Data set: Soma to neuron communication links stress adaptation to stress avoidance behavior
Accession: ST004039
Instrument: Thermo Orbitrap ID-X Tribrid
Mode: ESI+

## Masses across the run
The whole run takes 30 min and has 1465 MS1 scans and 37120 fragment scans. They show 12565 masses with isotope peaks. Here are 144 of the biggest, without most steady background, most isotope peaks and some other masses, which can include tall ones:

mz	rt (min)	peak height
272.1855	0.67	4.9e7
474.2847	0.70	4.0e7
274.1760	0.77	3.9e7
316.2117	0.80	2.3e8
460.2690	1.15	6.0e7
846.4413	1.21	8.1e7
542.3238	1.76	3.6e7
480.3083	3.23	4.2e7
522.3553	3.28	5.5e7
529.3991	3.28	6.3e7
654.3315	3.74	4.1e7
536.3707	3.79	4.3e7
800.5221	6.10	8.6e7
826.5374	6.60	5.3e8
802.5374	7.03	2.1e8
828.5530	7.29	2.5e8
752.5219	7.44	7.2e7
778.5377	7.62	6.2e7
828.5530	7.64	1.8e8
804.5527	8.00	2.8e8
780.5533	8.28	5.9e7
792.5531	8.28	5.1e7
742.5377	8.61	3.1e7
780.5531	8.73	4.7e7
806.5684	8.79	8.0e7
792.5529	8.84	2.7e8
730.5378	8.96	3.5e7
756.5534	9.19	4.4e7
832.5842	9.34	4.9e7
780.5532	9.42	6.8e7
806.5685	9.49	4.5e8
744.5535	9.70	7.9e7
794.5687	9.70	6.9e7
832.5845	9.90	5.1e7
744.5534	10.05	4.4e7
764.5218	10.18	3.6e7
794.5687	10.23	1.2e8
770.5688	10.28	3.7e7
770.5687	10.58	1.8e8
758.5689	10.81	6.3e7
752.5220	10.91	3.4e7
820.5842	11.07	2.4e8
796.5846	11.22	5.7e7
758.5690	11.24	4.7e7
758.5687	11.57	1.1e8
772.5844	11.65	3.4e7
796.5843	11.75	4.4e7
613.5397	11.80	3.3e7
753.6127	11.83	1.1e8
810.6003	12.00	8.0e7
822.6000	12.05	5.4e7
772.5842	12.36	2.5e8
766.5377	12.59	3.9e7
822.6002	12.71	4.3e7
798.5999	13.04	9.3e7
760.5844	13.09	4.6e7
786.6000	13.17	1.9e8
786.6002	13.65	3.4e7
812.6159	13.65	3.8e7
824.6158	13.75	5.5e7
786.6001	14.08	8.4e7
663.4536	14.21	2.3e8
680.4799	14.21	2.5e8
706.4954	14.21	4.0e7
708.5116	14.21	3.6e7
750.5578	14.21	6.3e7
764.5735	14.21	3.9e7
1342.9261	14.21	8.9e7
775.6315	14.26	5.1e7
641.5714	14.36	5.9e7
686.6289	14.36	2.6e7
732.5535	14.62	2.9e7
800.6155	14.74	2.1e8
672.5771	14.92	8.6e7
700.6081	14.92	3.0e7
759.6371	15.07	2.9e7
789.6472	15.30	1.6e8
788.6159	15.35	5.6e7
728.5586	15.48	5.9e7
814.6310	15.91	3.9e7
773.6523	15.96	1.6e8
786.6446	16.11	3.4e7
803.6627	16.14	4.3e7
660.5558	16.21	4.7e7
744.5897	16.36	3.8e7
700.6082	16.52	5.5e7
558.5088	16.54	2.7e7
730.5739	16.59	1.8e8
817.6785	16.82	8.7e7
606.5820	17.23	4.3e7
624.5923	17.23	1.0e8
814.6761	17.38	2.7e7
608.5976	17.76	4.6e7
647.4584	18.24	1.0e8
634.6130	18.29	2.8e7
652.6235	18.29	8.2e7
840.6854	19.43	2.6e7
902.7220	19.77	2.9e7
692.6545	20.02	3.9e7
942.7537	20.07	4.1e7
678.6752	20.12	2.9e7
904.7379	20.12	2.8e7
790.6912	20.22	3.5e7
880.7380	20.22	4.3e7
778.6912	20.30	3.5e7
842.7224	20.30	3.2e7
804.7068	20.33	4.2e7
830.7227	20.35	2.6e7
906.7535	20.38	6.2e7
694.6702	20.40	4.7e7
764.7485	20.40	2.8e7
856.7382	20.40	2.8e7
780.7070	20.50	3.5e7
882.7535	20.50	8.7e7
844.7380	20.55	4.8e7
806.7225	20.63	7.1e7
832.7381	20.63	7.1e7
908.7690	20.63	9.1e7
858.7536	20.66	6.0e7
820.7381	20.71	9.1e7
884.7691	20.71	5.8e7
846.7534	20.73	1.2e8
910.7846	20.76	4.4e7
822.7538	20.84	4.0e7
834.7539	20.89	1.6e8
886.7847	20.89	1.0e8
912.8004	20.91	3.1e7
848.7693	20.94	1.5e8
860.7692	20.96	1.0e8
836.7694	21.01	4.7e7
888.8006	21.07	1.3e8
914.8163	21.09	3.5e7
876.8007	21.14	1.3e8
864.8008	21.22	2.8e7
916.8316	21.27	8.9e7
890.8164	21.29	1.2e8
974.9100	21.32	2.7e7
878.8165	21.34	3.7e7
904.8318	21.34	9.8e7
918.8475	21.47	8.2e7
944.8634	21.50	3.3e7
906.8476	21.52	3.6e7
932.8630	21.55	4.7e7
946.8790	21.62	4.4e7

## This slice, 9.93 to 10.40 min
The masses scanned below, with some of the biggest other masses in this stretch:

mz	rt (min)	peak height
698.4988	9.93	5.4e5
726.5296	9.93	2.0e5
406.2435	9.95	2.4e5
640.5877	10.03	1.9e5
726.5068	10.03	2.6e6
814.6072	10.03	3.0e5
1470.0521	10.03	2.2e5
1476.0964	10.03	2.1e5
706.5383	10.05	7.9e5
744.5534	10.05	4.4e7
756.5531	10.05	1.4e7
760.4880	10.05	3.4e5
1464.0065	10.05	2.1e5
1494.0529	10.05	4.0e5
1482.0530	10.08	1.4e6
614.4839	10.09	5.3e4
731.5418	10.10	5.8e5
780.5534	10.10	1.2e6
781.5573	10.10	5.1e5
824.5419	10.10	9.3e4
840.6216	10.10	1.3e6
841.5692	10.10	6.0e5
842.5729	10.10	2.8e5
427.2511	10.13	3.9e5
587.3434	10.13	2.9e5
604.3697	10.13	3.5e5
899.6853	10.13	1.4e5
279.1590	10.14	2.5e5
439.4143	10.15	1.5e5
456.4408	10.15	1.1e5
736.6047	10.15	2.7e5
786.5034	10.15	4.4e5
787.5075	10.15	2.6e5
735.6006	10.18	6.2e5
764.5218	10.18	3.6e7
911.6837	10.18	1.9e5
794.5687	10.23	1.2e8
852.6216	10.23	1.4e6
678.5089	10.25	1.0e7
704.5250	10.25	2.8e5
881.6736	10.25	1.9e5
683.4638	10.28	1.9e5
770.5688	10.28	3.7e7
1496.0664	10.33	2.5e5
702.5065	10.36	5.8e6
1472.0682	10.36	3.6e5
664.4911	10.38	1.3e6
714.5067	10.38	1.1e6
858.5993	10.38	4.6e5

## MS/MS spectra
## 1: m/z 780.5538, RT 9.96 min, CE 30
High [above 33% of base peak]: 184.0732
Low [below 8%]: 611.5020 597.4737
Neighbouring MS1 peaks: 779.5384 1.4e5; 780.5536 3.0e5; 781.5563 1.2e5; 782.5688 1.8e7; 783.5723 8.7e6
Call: Likely formula C44H78NO8P ([M+H]+, ion C44H79NO8P+). Likely class: Glycerophospholipids.
Assigned peaks:
- 184.0732: C5H15NO4P+
- 611.5020: C40H67O4+

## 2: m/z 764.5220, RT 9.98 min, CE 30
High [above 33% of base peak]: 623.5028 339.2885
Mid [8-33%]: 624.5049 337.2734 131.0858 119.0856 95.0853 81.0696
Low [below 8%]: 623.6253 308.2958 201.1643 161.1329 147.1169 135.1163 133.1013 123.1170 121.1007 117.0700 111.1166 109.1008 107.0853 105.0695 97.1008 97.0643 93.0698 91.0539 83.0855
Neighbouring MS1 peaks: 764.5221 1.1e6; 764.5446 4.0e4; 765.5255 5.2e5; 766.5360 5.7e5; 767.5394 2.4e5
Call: phosphatidylethanolamine; PE 38:6; C43H74NO8P; [M+H]+.
Assigned peaks:
- 81.0696: C6H9+
- 83.0855: C6H11+
- 91.0539: C7H7+
- 93.0698: C7H9+
- 95.0853: C7H11+
- 97.0643: C6H9O+
- 97.1008: C7H13+
- 105.0695: C8H9+
- 107.0853: C8H11+
- 109.1008: C8H13+
- 111.1166: C8H15+
- 117.0700: C9H9+
- 119.0856: C9H11+
- 121.1007: C9H13+
- 123.1170: C9H15+
- 131.0858: C10H11+
- 133.1013: C10H13+
- 135.1163: C10H15+
- 147.1169: C11H15+
- 161.1329: C12H17+
- 201.1643: C15H21+
- 337.2734: C21H37O3+
- 339.2885: C21H39O3+
- 623.5028: C41H67O4+

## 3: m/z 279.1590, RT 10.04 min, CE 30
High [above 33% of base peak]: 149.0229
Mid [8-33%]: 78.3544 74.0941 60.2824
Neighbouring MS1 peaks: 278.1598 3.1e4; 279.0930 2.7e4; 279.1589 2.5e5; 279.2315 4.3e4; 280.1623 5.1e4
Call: Likely formula C16H22O4 ([M+H]+, ion C16H23O4+). Likely class: Benzene and substituted derivatives. A better scan would help confirm this.
Candidates for C16H22O4 [M+H]+, with the chance of each:
- Dibutyl phthalate, CCCCOC(=O)c1ccccc1C(=O)OCCCC 0.28
- Diisobutyl phthalate, CC(C)COC(=O)c1ccccc1C(=O)OCC(C)C 0.04
- Octyl hydrogen phthalate, CCCCCCCCOC(=O)c1ccccc1C(=O)O 0.03
- not listed 0.65
Assigned peaks:
- 149.0229: C8H5O3+

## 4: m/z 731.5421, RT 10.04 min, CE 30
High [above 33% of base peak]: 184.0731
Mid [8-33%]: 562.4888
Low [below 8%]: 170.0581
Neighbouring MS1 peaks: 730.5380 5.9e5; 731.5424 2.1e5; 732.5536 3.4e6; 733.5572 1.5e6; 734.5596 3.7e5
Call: Ion formula probably C40H77NO8P+.

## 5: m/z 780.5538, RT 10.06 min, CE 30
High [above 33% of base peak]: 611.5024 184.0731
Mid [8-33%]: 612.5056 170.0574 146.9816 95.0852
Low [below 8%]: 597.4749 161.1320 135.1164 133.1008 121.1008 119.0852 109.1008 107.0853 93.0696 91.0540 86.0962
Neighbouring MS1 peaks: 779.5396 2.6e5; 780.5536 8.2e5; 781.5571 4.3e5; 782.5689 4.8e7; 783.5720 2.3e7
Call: Lipid PC 36:5 (C44H78NO8P, [M+H]+); chains and positions are not fixed.
Assigned peaks:
- 86.0962: C5H12N+
- 91.0540: C7H7+
- 93.0696: C7H9+
- 95.0852: C7H11+
- 107.0853: C8H11+
- 109.1008: C8H13+
- 119.0852: C9H11+
- 121.1008: C9H13+
- 133.1008: C10H13+
- 135.1164: C10H15+
- 161.1320: C12H17+
- 170.0574: C4H13NO4P+
- 184.0731: C5H15NO4P+
- 611.5024: C40H67O4+

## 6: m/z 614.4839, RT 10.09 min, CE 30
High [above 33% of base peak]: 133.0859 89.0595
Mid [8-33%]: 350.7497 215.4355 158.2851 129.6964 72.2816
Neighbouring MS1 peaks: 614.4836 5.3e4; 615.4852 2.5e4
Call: [M+NH4]+ of C31H64O10; a weak lead is CCCCCCCCCCCCCOCCOCCOCCOCCOCCOCCOCCOCCOCCO or something close to it.
Candidates for C31H64O10 [M+NH4]+, with the chance of each:
- CCCCCCCCCCCCCOCCOCCOCCOCCOCCOCCOCCOCCOCCO 0.28
- CCCCCCCOCCOCCOCCOCCOCCOCCOCCOCCOCCOCCCCCC 0.03
- not listed 0.69
Assigned peaks:
- 89.0595: C4H9O2+
- 133.0859: C6H13O3+

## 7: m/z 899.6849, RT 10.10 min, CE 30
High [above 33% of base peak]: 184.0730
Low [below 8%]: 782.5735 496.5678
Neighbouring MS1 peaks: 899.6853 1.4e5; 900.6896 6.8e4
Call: Probably PC 42:4;O, C50H92NO9P, as [M+NH4]+.
Assigned peaks:
- 184.0730: C5H15NO4P+

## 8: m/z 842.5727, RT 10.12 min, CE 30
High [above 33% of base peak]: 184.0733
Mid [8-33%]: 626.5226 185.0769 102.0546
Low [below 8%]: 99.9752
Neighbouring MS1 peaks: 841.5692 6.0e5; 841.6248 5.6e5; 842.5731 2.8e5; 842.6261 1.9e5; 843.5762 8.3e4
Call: Ion formula probably C45H82N2O10P+.

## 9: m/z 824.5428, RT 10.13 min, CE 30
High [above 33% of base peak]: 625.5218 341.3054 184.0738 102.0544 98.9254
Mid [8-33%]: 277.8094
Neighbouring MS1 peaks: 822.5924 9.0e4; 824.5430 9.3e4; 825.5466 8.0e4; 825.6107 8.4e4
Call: Ion formula probably C45H79NO10P+.
Assigned peaks:
- 102.0544: C4H8NO2+
- 184.0738: C5H15NO4P+
- 625.5218: C44H67NO+•

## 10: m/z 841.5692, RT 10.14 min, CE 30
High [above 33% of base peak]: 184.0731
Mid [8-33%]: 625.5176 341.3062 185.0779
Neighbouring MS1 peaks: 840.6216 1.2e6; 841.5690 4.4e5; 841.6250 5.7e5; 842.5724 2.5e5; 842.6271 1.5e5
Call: Ion formula probably C45H82N2O10P+. The spectrum may be mixed.
Assigned peaks:
- 184.0731: C5H15NO4P+
- 625.5176: C41H69O4+

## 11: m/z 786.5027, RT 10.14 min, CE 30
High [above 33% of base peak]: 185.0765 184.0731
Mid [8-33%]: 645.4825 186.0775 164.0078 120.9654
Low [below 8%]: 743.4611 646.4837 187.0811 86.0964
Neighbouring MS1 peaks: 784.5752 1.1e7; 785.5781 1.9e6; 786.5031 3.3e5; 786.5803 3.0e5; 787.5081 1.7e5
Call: Ion formula probably C43H74NNaO8P+. Likely class: Glycerophospholipids.
Assigned peaks:
- 86.0964: C5H12N+
- 164.0078: C2H8NNaO4P+
- 743.4611: C41H69NaO8P+

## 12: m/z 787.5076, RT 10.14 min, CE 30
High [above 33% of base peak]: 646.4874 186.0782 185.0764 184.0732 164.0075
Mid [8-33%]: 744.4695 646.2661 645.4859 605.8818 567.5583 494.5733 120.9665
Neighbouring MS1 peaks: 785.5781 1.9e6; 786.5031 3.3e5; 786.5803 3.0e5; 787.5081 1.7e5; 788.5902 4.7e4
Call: Ion formula C43H74NNaO8P+; adduct and structure open. Likely class: Glycerophospholipids. The selected precursor is its M+1 isotope peak.

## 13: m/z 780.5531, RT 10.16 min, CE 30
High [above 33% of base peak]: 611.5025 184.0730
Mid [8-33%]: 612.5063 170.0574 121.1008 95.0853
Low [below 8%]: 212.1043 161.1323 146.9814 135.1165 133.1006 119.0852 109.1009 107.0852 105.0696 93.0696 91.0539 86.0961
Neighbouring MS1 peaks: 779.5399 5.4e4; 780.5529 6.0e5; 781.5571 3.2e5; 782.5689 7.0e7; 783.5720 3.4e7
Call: Lipid PC 36:5 (C44H78NO8P, [M+H]+); chains and positions are not fixed.
Assigned peaks:
- 86.0961: C5H12N+
- 91.0539: C7H7+
- 93.0696: C7H9+
- 95.0853: C7H11+
- 105.0696: C8H9+
- 107.0852: C8H11+
- 109.1009: C8H13+
- 119.0852: C9H11+
- 121.1008: C9H13+
- 133.1006: C10H13+
- 135.1165: C10H15+
- 161.1323: C12H17+
- 170.0574: C4H13NO4P+
- 184.0730: C5H15NO4P+
- 212.1043: C7H19NO4P+
- 611.5025: C40H67O4+

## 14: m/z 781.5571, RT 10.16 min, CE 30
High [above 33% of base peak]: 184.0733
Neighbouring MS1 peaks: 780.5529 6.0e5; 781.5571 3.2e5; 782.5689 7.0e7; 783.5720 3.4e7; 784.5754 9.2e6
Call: Probably PC 36:5, C44H78NO8P, as [M+H]+. The selected precursor is its M+1 isotope peak.

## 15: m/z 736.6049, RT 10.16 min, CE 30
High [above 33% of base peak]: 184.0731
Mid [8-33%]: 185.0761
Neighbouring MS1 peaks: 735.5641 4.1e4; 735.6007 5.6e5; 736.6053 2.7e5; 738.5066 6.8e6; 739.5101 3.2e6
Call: Tentatively the lipid PC O-32:1 (C40H80NO7P, [M+NH4]+). The selected precursor is its M+1 isotope peak.

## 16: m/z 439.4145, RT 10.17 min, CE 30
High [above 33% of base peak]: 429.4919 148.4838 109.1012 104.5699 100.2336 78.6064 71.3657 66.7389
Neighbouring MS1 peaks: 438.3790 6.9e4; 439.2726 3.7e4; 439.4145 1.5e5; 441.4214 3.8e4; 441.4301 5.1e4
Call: Ion formula probably C28H55O3+. A better scan would help confirm this. Much of the strong signal is not assigned to this ion.

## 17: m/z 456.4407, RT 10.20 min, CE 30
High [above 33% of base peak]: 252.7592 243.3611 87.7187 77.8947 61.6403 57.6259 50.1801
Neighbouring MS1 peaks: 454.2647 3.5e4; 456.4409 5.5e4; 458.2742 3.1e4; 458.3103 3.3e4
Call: Ion formula probably C28H58NO3+. This ion alone may not settle the call. Much of the strong signal is not assigned to this ion.

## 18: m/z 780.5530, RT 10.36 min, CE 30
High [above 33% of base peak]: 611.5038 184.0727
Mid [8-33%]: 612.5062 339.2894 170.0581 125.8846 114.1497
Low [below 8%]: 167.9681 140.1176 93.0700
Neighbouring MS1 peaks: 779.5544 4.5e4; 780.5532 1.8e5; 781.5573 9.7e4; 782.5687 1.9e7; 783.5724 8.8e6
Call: PC 36:5, C44H78NO8P, [M+H]+; phosphatidylcholine by its class-specific fragments.
Assigned peaks:
- 93.0700: C7H9+
- 167.9681: C2H3NO6P+
- 170.0581: C4H13NO4P+
- 184.0727: C5H15NO4P+
- 339.2894: C21H39O3+
- 611.5038: C40H67O4+

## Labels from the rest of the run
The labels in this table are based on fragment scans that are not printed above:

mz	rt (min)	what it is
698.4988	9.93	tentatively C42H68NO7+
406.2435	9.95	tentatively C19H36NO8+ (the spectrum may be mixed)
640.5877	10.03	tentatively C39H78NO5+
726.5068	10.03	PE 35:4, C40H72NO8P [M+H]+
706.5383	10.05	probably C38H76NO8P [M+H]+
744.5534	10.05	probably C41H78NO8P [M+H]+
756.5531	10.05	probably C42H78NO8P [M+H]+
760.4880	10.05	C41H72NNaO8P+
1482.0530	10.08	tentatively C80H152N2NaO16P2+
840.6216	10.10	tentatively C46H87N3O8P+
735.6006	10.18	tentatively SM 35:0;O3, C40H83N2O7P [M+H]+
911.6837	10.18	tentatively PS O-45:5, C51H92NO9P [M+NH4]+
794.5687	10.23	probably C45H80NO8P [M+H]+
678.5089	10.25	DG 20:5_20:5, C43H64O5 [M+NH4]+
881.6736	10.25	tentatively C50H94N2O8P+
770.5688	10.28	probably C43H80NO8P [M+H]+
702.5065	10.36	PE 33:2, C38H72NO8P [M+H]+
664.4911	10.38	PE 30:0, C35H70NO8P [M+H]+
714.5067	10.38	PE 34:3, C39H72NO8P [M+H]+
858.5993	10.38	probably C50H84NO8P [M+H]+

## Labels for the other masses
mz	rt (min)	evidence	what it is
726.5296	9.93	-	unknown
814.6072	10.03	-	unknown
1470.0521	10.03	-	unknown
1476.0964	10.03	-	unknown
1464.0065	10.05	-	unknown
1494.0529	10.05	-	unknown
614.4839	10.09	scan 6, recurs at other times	tentatively CCCCCCCCCCCCCOCCOCCOCCOCCOCCOCCOCCOCCOCCO or an isomer, C31H64O10 [M+NH4]+, usually a lab contaminant (perhaps background, or a peak's tail)
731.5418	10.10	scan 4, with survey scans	probably an isotope peak of 730.5380
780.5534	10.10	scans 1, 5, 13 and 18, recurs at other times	PC 36:5, C44H78NO8P [M+H]+ (perhaps background, or a peak's tail)
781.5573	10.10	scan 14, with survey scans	probably an isotope peak of 780.5534
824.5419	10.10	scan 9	tentatively C45H79NO10P+
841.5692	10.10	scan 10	tentatively C45H82N2O10P+ (the spectrum may be mixed)
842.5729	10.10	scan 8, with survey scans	probably an isotope peak of 841.5692
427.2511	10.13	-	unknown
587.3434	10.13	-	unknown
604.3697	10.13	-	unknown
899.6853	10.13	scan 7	likely PC 42:4;O, C50H92NO9P [M+NH4]+
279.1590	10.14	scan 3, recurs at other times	probably C16H22O4 [M+H]+ (perhaps background, or a peak's tail)
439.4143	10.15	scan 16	tentatively C28H55O3+ (the spectrum may be mixed)
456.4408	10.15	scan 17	tentatively C28H58NO3+ (the spectrum may be mixed)
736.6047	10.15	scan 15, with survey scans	probably an isotope peak of 735.6006
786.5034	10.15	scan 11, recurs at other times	tentatively C43H74NNaO8P+ (perhaps background, or a peak's tail)
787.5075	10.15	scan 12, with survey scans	probably an isotope peak of 786.5034
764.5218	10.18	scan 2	PE 38:6, C43H74NO8P [M+H]+
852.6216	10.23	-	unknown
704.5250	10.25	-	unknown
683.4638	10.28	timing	probably [M+Na]+ of the molecule that gives 678.5089 (DG 20:5_20:5)
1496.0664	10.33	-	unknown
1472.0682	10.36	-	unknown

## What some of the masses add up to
- At 10.25 min, 2 masses probably come from one molecule, DG 20:5_20:5 (C43H64O5): 678.5089 [M+NH4]+ and 683.4638 [M+Na]+.